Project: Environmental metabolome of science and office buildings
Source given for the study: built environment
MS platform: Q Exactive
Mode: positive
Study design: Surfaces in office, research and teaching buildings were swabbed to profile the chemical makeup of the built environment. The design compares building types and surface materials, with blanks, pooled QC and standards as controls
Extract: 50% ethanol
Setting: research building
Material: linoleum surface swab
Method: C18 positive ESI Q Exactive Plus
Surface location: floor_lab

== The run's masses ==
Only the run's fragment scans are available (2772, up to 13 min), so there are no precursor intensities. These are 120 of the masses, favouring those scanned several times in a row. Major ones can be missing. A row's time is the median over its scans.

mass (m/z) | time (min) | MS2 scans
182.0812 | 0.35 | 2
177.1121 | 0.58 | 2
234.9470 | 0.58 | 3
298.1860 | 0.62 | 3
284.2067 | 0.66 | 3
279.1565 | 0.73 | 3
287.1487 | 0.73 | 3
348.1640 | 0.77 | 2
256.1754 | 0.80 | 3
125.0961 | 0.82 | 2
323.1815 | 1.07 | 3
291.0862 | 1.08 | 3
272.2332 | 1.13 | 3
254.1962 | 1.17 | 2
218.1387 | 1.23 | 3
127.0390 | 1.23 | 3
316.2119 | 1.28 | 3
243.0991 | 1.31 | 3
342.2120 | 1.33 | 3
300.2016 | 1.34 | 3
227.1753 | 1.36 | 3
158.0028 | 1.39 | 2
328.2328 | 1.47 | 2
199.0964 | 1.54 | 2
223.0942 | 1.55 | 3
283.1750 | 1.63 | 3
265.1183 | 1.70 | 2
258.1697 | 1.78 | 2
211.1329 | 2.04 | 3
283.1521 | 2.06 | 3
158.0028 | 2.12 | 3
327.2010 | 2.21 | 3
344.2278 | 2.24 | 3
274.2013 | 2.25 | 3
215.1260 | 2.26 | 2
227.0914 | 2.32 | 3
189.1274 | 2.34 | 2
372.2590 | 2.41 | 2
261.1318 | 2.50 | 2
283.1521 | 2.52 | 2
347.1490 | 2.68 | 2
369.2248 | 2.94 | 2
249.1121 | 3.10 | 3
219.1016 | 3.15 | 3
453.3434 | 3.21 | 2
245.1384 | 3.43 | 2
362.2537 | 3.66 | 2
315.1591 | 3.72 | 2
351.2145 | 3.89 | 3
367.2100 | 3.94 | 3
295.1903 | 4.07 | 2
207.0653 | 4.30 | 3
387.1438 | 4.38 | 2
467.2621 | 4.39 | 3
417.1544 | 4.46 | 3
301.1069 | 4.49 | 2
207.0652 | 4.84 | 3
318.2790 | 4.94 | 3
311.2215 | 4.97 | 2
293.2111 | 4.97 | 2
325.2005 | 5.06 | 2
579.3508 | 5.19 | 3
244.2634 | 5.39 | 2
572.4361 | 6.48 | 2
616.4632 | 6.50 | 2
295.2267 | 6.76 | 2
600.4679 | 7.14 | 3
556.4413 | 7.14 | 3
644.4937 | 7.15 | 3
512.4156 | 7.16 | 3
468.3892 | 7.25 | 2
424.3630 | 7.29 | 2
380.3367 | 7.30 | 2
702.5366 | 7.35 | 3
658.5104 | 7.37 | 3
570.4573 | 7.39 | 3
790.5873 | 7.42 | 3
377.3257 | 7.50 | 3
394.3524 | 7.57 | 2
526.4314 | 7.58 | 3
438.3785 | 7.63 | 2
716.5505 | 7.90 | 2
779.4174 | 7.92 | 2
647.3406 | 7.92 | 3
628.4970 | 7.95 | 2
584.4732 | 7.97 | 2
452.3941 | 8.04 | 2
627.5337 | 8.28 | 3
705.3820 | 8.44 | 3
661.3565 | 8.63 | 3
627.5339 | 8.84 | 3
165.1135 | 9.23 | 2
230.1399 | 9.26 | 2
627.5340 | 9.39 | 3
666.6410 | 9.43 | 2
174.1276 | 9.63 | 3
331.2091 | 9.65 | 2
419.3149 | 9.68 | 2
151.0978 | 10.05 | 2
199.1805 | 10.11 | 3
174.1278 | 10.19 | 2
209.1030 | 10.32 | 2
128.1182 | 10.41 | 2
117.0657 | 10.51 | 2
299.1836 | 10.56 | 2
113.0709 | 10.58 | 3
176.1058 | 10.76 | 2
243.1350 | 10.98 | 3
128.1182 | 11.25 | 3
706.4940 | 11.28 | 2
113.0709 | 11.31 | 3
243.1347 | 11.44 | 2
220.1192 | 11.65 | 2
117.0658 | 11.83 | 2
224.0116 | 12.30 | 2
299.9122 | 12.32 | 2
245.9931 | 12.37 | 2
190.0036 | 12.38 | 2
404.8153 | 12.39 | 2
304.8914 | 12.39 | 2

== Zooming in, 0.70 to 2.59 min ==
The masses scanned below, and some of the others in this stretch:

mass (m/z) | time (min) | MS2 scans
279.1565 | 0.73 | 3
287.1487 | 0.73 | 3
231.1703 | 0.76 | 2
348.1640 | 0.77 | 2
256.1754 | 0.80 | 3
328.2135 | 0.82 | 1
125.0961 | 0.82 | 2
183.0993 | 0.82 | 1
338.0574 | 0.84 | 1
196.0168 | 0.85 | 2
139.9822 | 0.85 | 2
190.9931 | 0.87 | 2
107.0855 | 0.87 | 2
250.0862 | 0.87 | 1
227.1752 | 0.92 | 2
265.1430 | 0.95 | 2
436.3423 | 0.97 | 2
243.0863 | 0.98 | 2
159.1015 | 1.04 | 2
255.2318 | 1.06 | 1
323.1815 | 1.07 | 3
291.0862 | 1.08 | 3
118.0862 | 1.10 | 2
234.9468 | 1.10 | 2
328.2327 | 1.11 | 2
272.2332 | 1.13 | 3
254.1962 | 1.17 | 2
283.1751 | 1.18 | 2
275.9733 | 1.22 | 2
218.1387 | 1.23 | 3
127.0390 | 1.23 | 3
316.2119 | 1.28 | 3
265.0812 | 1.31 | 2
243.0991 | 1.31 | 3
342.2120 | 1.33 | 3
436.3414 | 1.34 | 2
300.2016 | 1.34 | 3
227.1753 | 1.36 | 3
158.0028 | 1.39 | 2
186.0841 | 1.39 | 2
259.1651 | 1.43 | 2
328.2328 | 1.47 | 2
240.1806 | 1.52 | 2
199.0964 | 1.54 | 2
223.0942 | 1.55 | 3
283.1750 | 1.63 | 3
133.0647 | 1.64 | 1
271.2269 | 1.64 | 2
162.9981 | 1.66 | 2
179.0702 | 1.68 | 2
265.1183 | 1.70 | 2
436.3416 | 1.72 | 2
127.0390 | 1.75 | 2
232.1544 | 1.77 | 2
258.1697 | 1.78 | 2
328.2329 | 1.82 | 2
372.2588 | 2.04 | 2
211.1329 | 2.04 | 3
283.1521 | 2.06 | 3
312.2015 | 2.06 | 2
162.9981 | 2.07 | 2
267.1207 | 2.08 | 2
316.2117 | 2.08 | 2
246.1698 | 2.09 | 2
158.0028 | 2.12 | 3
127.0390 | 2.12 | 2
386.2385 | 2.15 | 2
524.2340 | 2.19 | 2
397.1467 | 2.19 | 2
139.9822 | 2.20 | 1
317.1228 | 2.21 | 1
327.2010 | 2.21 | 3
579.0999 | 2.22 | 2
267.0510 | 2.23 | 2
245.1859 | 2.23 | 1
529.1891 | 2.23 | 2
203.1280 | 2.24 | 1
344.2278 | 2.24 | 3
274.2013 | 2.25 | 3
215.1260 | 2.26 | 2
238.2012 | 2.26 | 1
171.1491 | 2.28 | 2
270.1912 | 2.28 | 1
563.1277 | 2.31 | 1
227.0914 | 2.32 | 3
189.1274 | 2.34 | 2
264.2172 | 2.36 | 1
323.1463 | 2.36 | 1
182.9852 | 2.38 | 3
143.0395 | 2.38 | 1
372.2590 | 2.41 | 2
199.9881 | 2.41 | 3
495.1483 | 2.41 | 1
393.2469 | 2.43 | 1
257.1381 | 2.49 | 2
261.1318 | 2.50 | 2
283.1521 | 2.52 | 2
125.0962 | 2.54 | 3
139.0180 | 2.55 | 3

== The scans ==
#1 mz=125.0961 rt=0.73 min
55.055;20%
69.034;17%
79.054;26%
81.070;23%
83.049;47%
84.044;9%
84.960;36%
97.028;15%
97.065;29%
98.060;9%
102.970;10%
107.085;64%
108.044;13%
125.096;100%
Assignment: Likely formula C8H12O ([M+H]+, ion C8H13O+). Estimated probability 0.79.
Assigned peaks: 55.055: C4H7+ (C4H6O lost) | 69.034: C4H5O+ (C4H8 lost) | 79.054: C6H7+ (C2H6O lost) | 81.070: C6H9+ (C2H4O lost) | 83.049: C5H7O+ (C3H6 lost) | 97.065: C6H9O+ (C2H4 lost) | 107.085: C8H11+ (H2O lost) | 125.096: C8H13O+ precursor
Chance of each structure for C8H12O [M+H]+: 2-butylfuran, CCCCc1ccco1, p=0.14 | 3-Isopropyl-2-cyclopenten-1-one, CC(C)C1=CC(=O)CC1, p=0.09 | 2,3-Dimethyl-2-cyclohexen-1-one, CC1=C(C)C(=O)CCC1, p=0.09 | 4,4-dimethylcyclohex-2-en-1-one, CC1(C)C=CC(=O)CC1, p=0.03 | something else, p=0.65

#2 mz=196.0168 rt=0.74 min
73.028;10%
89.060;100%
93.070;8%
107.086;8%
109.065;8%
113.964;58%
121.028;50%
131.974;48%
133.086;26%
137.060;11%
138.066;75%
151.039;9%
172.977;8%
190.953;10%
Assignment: Probably not a sample metabolite as such: iron adduct ion, FeC6H10N3O+. Estimated probability 0.52.

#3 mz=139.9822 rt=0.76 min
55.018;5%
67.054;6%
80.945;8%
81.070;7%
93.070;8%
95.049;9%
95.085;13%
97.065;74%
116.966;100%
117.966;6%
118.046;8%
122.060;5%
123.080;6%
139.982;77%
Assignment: No confident formula. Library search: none.

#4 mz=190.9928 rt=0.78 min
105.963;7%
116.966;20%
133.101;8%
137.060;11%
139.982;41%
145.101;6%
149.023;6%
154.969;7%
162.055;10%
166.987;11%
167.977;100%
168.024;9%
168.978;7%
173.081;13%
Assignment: Reads as inorganic or metal-containing ion. This scan alone may not settle the call. Estimated probability 0.78.

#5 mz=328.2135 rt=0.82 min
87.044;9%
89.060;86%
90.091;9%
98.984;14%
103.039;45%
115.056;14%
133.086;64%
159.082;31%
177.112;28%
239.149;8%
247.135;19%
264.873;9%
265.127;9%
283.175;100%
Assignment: Small ions: 133.086 C6H13O3+, 103.039 C4H7O3+, 90.091 C4H12NO+, 89.060 C4H9O2+, 87.044 C4H7O2+. No confident formula. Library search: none.

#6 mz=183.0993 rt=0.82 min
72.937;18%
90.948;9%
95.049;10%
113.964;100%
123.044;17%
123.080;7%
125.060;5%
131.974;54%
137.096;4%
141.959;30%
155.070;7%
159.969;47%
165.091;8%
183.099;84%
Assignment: Tentative composition C6H11N6O+. This scan alone may not settle the call. Some main peaks are unassigned, so the spectrum may be mixed.

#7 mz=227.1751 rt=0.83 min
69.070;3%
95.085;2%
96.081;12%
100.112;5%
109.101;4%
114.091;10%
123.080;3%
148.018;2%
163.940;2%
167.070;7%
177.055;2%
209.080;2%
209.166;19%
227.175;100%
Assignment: Ion formula C12H23N2O2+; adduct and structure open. Estimated probability 0.96.
Assigned peaks: 69.070: C5H9+ | 95.085: C7H11+ | 96.081: C6H10N+ | 100.112: C6H14N+ | 109.101: C8H13+ | 114.091: C6H12NO+ | 123.080: C8H11O+ | 227.175: C12H23N2O2+ precursor

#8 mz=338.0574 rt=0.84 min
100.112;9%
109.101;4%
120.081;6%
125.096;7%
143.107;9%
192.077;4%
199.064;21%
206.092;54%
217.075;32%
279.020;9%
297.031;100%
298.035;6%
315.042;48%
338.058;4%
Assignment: Small ions: 125.096 C8H13O+, 120.081 C8H10N+, 100.112 C6H14N+. No confident formula. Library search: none.

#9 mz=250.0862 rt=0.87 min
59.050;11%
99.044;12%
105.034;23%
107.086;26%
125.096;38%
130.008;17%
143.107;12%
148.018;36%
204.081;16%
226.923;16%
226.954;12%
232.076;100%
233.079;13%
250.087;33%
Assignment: Tentative composition C16H12NO2+. This spectrum alone may not be enough to confirm it. Estimated probability 0.77.
Assigned peaks: 105.034: C7H5O+ | 204.081: C15H10N+ (CH2O2 lost) | 232.076: C16H10NO+ (H2O lost) | 250.087: C16H12NO2+ precursor

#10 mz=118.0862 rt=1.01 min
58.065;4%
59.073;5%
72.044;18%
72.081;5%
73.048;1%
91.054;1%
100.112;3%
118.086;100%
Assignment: Ion formula C5H12NO2+; adduct and structure open. Estimated probability 1.00.
Assigned peaks: 58.065: C3H8N+ (C2H4O2 lost) | 72.044: C3H6NO+ (C2H6O lost) | 72.081: C4H10N+ (CH2O2 lost) | 118.086: C5H12NO2+ precursor

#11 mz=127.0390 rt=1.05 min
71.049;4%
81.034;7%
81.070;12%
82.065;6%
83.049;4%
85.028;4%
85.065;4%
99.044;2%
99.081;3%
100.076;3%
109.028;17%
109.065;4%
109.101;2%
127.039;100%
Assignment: Ion formula C6H7O3+; adduct and structure open. Estimated probability 1.00.
Assigned peaks: 71.049: C4H7O+ (C2O2 lost) | 81.034: C5H5O+ (CH2O2 lost) | 83.049: C5H7O+ (CO2 lost) | 85.028: C4H5O2+ (C2H2O lost) | 99.044: C5H7O2+ (CO lost) | 109.028: C6H5O2+ (H2O lost) | 127.039: C6H7O3+ precursor

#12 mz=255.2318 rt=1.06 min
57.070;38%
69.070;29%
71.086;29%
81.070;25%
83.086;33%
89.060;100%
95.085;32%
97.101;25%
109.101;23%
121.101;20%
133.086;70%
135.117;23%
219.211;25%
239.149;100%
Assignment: Ion formula C16H31O2+; adduct and structure open. Estimated probability 1.00.
Assigned peaks: 57.070: C4H9+ | 69.070: C5H9+ | 71.086: C5H11+ | 81.070: C6H9+ | 83.086: C6H11+ | 95.085: C7H11+ | 97.101: C7H13+ | 109.101: C8H13+ | 121.101: C9H13+ | 135.117: C10H15+ | 219.211: C16H27+ (2 H2O lost)

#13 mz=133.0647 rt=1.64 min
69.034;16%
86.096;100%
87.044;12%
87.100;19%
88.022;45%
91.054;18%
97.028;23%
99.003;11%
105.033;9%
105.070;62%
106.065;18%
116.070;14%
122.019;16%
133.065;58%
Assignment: Neutral losses: CO to 105.070, C2H2O to 91.054. Small ions: 105.070 C8H9+, 91.054 C7H7+, 86.096 C5H12N+. No confident formula. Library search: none.

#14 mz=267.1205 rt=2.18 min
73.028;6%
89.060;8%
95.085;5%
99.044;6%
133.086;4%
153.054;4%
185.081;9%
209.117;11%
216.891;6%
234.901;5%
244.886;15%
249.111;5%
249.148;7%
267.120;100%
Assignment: Likely formula C12H20O5 ([M+Na]+, ion C12H20NaO5+). This scan alone may not settle the call. Estimated probability 0.81.
Assigned peaks: 73.028: C3H5O2+ | 89.060: C4H9O2+ | 95.085: C7H11+ | 99.044: C5H7O2+ | 133.086: C6H13O3+ | 153.054: C8H9O3+ | 185.081: C9H13O4+ (C3H7NaO lost) | 209.117: C12H17O3+ | 267.120: C12H20NaO5+ precursor

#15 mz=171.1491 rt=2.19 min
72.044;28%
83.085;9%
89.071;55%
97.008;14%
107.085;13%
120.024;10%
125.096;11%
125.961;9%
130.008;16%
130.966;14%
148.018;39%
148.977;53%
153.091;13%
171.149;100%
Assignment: [M+H]+ of C9H18N2O; a weak lead is 3-Cyclohexyl-1,1-dimethylurea, CN(C)C(=O)NC1CCCCC1 or something close to it.

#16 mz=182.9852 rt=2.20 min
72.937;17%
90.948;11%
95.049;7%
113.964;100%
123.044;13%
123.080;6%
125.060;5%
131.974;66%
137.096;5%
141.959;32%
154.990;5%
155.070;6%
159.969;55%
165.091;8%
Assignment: Probably not a sample metabolite as such: iron adduct ion, FeC5H7N2O2+. This scan alone may not settle the call. Estimated probability 0.86.

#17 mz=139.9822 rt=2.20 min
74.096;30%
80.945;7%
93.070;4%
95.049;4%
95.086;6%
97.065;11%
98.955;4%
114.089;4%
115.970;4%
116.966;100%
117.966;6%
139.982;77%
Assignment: No confident formula. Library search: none.

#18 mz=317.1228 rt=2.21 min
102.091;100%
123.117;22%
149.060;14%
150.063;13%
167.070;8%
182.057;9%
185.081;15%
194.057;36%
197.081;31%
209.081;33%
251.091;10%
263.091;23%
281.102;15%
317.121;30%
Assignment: Likely formula C14H20O8 ([M+H]+, ion C14H21O8+). Estimated probability 0.96.
Assigned peaks: 123.117: C9H15+ | 149.060: C9H9O2+ | 167.070: C9H11O3+ | 185.081: C9H13O4+ | 194.057: C10H10O4+• | 197.081: C10H13O4+ | 209.081: C11H13O4+ | 251.091: C13H15O5+ | 263.091: C14H15O5+ (3 H2O lost) | 281.102: C14H17O6+ (2 H2O lost) | 317.121: C14H21O8+ precursor

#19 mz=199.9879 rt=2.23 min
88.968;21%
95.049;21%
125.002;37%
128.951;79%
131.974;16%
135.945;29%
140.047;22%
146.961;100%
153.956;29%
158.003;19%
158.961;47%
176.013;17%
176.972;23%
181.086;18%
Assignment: Probably not a sample metabolite as such: iron adduct ion, FeC5H8N2O3+. Estimated probability 0.95.

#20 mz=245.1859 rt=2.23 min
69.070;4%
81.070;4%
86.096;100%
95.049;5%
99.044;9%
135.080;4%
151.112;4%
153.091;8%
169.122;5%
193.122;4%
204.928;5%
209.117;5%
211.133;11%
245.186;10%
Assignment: Likely formula C12H24N2O3 ([M+H]+, ion C12H25N2O3+). Estimated probability 0.97.
Assigned peaks: 81.070: C6H9+ | 86.096: C5H12N+ | 95.049: C6H7O+ | 99.044: C5H7O2+ | 151.112: C10H15O+ | 153.091: C9H13O2+ | 169.122: C10H17O2+ (C2H8N2O lost) | 245.186: C12H25N2O3+ precursor
Chance of each structure for C12H24N2O3 [M+H]+: H-Leu-Ile-OH, CCC(C)C(NC(=O)C(N)CC(C)C)C(=O)O, p=0.06 | Leucylleucine, CC(C)CC(N)C(=O)NC(CC(C)C)C(=O)O, p=0.05 | something else, p=0.89

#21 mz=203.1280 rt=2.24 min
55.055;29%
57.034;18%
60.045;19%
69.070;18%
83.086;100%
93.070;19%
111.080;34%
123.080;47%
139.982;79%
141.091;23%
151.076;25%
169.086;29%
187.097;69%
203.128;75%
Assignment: Likely formula C10H18O4 ([M+H]+, ion C10H19O4+). Estimated probability 0.73.
Assigned peaks: 55.055: C4H7+ | 57.034: C3H5O+ | 69.070: C5H9+ | 83.086: C6H11+ | 93.070: C7H9+ | 111.080: C7H11O+ (C3H8O3 lost) | 123.080: C8H11O+ | 141.091: C8H13O2+ (C2H6O2 lost) | 151.076: C9H11O2+ | 169.086: C9H13O3+ | 187.097: C9H15O4+ (CH4 lost) | 203.128: C10H19O4+ precursor
Chance of each structure for C10H18O4 [M+H]+: Sebacic acid, O=C(O)CCCCCCCCC(=O)O, p=0.08 | COC(=O)CCCCCCCC(=O)O, p=0.04 | something else, p=0.88

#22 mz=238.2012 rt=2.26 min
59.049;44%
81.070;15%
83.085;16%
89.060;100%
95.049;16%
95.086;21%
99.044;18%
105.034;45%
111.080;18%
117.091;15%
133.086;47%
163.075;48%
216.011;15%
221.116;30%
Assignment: Tentative composition C11H28NO4+. Estimated probability 0.63.
Assigned peaks: 59.049: C3H7O+ | 81.070: C6H9+ | 83.085: C6H11+ | 89.060: C4H9O2+ | 95.049: C6H7O+ | 95.086: C7H11+ | 99.044: C5H7O2+ | 111.080: C7H11O+ | 117.091: C6H13O2+

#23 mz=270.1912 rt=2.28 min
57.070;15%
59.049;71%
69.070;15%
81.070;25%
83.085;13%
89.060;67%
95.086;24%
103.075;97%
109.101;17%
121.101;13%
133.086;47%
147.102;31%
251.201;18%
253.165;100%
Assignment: Likely 2,5,8,11,14-Pentaoxahexadecan-16-ol, COCCOCCOCCOCCOCCO (C11H24O6, [M+NH4]+). Estimated probability 0.86. Class: Organooxygen compounds.
Assigned peaks: 57.070: C4H9+ | 59.049: C3H7O+ | 69.070: C5H9+ | 81.070: C6H9+ | 83.085: C6H11+ | 89.060: C4H9O2+ | 95.086: C7H11+ | 103.075: C5H11O2+ | 109.101: C8H13+ | 121.101: C9H13+ | 133.086: C6H13O3+ | 147.102: C7H15O3+ | 253.165: C11H25O6+ (NH3 lost)
Chance of each structure for C11H24O6 [M+NH4]+: 2,5,8,11,14-Pentaoxahexadecan-16-ol, COCCOCCOCCOCCOCCO, p=0.86 | something else, p=0.14

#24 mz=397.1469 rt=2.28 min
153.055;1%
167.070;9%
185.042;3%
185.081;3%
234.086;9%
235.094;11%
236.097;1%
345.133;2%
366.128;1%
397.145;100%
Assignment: [M+Na]+ of C17H26O9; a weak lead is Dihydrosyringin, COc1cc(CCCO)cc(OC)c1OC1OC(CO)C(O)C(O)C1O or something close to it. Estimated probability 0.51.
Assigned peaks: 153.055: C8H9O3+ | 167.070: C9H11O3+ | 185.042: C6H10NaO5+ | 185.081: C9H13O4+ | 234.086: C11H15NaO4+• | 235.094: C11H16NaO4+ | 397.145: C17H26NaO9+ precursor
Chance of each structure for C17H26O9 [M+Na]+: Dihydrosyringin, COc1cc(CCCO)cc(OC)c1OC1OC(CO)C(O)C(O)C1O, p=0.41 | something else, p=0.59

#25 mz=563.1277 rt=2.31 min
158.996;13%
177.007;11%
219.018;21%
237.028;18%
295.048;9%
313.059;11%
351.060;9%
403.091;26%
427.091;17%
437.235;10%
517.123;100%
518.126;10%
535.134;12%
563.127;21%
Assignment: Neutral losses: CO to 535.134, CH2O2 to 517.123. No confident formula. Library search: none.

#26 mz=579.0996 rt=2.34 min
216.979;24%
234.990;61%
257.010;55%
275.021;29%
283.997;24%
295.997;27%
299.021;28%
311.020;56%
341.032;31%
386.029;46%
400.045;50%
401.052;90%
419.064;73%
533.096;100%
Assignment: No confident formula. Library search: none.

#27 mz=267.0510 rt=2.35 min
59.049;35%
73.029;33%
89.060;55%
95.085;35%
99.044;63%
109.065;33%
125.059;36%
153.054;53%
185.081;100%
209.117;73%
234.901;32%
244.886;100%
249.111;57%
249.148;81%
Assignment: Small ions: 153.054 C8H9O3+, 125.059 C7H9O2+, 109.065 C7H9O+, 99.044 C5H7O2+, 95.085 C7H11+, 73.029 C3H5O2+, 59.049 C3H7O+. No confident formula. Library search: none.

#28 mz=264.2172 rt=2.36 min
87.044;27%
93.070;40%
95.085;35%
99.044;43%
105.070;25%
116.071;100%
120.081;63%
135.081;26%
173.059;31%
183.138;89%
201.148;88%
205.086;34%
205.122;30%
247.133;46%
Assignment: Tentative composition C13H30NO4+. Estimated probability 0.71.
Assigned peaks: 87.044: C4H7O2+ | 93.070: C7H9+ | 95.085: C7H11+ | 99.044: C5H7O2+ | 105.070: C8H9+ | 135.081: C9H11O+ | 183.138: C11H19O2+ | 201.148: C11H21O3+

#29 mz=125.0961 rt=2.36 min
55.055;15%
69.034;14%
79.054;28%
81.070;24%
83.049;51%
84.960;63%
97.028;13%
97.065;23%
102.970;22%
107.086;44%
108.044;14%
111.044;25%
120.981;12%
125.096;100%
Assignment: Likely formula C8H12O ([M+H]+, ion C8H13O+). Estimated probability 0.73.
Assigned peaks: 55.055: C4H7+ (C4H6O lost) | 69.034: C4H5O+ (C4H8 lost) | 79.054: C6H7+ (C2H6O lost) | 81.070: C6H9+ (C2H4O lost) | 83.049: C5H7O+ (C3H6 lost) | 97.065: C6H9O+ (C2H4 lost) | 107.086: C8H11+ (H2O lost) | 125.096: C8H13O+ precursor
Chance of each structure for C8H12O [M+H]+: 3,5-Dimethyl-2-cyclohexen-1-one, CC1=CC(=O)CC(C)C1, p=0.05 | 3,4-dimethylcyclohex-2-en-1-one, CC1=CC(=O)CCC1C, p=0.05 | 2,5-dimethylcyclohex-2-en-1-one, CC1=CCC(C)CC1=O, p=0.05 | something else, p=0.85

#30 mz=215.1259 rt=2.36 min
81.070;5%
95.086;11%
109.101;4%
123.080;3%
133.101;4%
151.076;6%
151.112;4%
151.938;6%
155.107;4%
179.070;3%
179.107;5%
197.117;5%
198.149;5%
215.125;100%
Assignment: Small ions: 155.107 C9H15O2+, 123.080 C8H11O+, 109.101 C8H13+, 95.086 C7H11+, 81.070 C6H9+. No confident formula. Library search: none.

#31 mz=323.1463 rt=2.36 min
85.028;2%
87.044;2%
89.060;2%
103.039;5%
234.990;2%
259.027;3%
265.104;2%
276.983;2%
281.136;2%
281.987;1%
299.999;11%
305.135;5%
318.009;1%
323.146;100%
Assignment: Likely formula C15H24O6 ([M+Na]+, ion C15H24NaO6+). This scan alone may not settle the call. Estimated probability 0.76.
Assigned peaks: 85.028: C4H5O2+ | 87.044: C4H7O2+ | 89.060: C4H9O2+ | 103.039: C4H7O3+ | 265.104: C12H18NaO5+ (C3H6O lost) | 281.136: C13H22NaO5+ (C2H2O lost) | 305.135: C15H22NaO5+ (H2O lost) | 323.146: C15H24NaO6+ precursor

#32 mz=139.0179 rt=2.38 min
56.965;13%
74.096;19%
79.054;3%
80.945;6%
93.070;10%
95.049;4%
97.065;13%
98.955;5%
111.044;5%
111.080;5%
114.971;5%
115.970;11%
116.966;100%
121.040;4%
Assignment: No confident formula. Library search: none.

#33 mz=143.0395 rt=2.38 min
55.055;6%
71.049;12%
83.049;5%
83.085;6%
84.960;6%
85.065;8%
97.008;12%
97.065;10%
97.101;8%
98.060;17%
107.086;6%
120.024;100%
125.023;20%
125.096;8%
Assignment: Small ions: 98.060 C5H8NO+, 97.065 C6H9O+, 83.049 C5H7O+, 71.049 C4H7O+. No confident formula. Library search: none.

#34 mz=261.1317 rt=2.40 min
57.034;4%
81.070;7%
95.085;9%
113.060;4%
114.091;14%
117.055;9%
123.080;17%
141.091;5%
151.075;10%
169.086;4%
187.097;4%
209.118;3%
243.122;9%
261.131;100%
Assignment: Tentative composition C10H22NaO6+. Another ion of the same compound would help confirm this. Estimated probability 0.59.
Assigned peaks: 57.034: C3H5O+ | 81.070: C6H9+ | 95.085: C7H11+ | 113.060: C6H9O2+ | 117.055: C5H9O3+ | 123.080: C8H11O+ | 141.091: C8H13O2+ | 151.075: C9H11O2+ | 169.086: C9H13O3+ | 187.097: C9H15O4+ | 261.131: C10H22NaO6+ precursor

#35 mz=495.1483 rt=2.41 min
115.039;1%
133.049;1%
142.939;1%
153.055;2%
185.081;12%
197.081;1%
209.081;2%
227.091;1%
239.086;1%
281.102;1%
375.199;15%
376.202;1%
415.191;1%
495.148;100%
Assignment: Small ions: 153.055 C8H9O3+, 133.049 C5H9O4+, 115.039 C5H7O3+. No confident formula. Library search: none.

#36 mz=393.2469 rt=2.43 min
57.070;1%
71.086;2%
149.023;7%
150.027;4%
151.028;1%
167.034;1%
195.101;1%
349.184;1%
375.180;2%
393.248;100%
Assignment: [M+Na]+ of C18H34N4O4; best candidate, uncertain: N'-[6-[(6-amino-6-oxohexanoyl)amino]hexyl]hexanediamide, NC(=O)CCCCC(=O)NCCCCCCNC(=O)CCCCC(N)=O. Another ion of the same compound would help confirm this. Estimated probability 0.68.
Assigned peaks: 57.070: C4H9+ | 71.086: C5H11+ | 149.023: C8H5O3+ | 150.027: C4H5N3NaO2+ | 167.034: C8H7O4+ | 195.101: C11H15O3+ | 349.184: C15H26N4NaO4+ (C3H8 lost) | 393.248: C18H34N4NaO4+ precursor

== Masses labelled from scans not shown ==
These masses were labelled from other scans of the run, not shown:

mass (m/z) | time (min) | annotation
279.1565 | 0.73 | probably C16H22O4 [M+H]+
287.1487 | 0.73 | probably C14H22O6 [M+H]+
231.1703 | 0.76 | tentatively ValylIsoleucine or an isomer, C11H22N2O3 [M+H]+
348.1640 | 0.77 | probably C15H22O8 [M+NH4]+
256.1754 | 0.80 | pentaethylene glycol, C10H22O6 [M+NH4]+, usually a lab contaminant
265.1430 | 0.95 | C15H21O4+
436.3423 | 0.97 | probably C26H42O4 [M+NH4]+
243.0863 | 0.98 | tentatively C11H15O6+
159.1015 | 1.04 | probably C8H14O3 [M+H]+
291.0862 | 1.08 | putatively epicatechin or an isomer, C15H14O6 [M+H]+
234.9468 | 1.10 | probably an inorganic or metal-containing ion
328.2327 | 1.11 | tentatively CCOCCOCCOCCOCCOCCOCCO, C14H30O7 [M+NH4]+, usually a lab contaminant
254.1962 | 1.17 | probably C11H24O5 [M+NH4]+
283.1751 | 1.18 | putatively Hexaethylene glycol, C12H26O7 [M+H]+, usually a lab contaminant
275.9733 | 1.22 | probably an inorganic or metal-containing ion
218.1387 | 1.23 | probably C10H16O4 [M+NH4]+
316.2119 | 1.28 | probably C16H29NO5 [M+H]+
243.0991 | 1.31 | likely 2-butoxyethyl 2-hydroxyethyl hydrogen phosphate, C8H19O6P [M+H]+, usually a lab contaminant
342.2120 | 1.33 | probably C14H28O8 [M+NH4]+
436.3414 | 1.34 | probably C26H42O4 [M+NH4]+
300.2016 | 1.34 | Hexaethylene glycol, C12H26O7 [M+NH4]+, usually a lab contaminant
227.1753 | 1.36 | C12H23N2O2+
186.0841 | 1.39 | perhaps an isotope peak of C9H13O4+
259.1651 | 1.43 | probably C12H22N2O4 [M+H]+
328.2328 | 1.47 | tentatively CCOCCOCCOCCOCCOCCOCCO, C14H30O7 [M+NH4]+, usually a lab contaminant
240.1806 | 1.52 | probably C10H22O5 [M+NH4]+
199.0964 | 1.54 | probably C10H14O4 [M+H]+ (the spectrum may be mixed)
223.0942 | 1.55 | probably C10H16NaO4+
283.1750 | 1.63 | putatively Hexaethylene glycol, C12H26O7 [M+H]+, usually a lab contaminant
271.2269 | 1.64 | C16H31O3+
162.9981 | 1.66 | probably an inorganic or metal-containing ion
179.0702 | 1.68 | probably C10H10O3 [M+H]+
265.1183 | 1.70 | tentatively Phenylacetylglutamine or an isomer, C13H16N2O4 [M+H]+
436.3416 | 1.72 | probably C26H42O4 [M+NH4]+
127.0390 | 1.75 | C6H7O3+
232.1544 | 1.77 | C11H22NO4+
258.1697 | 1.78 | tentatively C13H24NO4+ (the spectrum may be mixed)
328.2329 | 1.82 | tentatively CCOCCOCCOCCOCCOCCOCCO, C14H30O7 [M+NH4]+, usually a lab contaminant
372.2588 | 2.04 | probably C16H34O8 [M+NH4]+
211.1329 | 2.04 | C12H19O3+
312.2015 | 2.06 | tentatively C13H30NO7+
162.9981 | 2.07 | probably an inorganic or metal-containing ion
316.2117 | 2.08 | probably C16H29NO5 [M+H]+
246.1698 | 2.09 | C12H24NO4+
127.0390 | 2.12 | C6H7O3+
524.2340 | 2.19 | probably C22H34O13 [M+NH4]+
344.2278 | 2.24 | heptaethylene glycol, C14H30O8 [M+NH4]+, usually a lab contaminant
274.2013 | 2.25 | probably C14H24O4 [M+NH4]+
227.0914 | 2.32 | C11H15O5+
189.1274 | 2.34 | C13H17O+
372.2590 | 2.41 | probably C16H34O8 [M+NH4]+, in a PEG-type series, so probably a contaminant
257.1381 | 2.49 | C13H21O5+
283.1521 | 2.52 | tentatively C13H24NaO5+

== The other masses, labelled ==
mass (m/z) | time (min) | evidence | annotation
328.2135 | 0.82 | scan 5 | unassigned
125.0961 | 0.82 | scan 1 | probably C8H12O [M+H]+
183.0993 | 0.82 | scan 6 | tentatively C6H11N6O+ (the spectrum may be mixed)
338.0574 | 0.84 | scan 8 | unassigned
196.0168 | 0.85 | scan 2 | probably an iron adduct ion
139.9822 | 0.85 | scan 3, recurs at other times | unassigned (perhaps background, or a peak's tail)
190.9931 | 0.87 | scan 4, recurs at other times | probably an inorganic or metal-containing ion (perhaps background, or a peak's tail)
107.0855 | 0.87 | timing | probably [M+H-H2O]+ of the molecule that gives 125.0961 (C8H12O)
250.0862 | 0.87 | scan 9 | tentatively C16H12NO2+
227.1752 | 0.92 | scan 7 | C12H23N2O2+
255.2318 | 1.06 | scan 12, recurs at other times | C16H31O2+ (perhaps background, or a peak's tail)
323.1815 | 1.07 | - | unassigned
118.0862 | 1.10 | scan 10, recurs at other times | C5H12NO2+ (perhaps background, or a peak's tail)
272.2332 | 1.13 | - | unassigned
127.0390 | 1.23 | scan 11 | C6H7O3+
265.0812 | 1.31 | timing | probably [M+Na]+ of the molecule that gives 243.0991 (C8H19O6P), usually a lab contaminant
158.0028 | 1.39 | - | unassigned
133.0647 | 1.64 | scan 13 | unassigned
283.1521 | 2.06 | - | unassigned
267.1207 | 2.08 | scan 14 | probably C12H20O5 [M+Na]+
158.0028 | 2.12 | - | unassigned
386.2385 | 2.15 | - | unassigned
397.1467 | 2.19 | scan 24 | tentatively Dihydrosyringin or an isomer, C17H26O9 [M+Na]+
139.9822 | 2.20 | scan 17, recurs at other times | unassigned (perhaps background, or a peak's tail)
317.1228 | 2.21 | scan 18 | probably C14H20O8 [M+H]+
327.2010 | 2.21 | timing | probably [M+H]+ of the molecule that gives 344.2278 (heptaethylene glycol), usually a lab contaminant
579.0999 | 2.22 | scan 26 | unassigned
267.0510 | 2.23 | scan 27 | unassigned
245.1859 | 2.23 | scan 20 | probably C12H24N2O3 [M+H]+
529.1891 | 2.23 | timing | probably [M+Na]+ of the molecule that gives 524.2340 (C22H34O13)
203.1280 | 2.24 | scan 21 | probably C10H18O4 [M+H]+
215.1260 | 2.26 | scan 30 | unassigned
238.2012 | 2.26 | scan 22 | tentatively C11H28NO4+
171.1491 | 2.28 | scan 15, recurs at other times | tentatively 3-Cyclohexyl-1,1-dimethylurea or an isomer, C9H18N2O [M+H]+ (perhaps background, or a peak's tail)
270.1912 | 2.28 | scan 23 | likely 2,5,8,11,14-Pentaoxahexadecan-16-ol, C11H24O6 [M+NH4]+, usually a lab contaminant
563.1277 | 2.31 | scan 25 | unassigned
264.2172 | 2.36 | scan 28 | tentatively C13H30NO4+
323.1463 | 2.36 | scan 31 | probably C15H24O6 [M+Na]+
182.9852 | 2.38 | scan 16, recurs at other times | probably an iron adduct ion (perhaps background, or a peak's tail)
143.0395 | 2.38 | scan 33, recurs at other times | unassigned (perhaps background, or a peak's tail)
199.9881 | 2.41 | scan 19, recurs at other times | probably an iron adduct ion (perhaps background, or a peak's tail)
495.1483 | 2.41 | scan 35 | unassigned
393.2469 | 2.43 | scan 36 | tentatively N'-[6-[(6-amino-6-oxohexanoyl)amino]hexyl]hexanediamide, C18H34N4O4 [M+Na]+, usually a lab contaminant
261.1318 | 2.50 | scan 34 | tentatively C10H22NaO6+
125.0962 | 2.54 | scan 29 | probably C8H12O [M+H]+
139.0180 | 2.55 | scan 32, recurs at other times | unassigned (perhaps background, or a peak's tail)

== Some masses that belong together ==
- At 0.82 min, 2 masses probably come from one molecule, C8H12O: 125.0961 [M+H]+ and 107.0855 [M+H-H2O]+.
- At 1.31 min, 2 masses probably come from one molecule, likely 2-butoxyethyl 2-hydroxyethyl hydrogen phosphate (C8H19O6P), usually a lab contaminant: 243.0991 [M+H]+ and 265.0812 [M+Na]+.
- At 2.19 min, 2 masses probably come from one molecule, C22H34O13: 524.2340 [M+NH4]+ and 529.1891 [M+Na]+.
- At 2.24 min, 2 masses probably come from one molecule, heptaethylene glycol (C14H30O8), usually a lab contaminant: 344.2278 [M+NH4]+ and 327.2010 [M+H]+.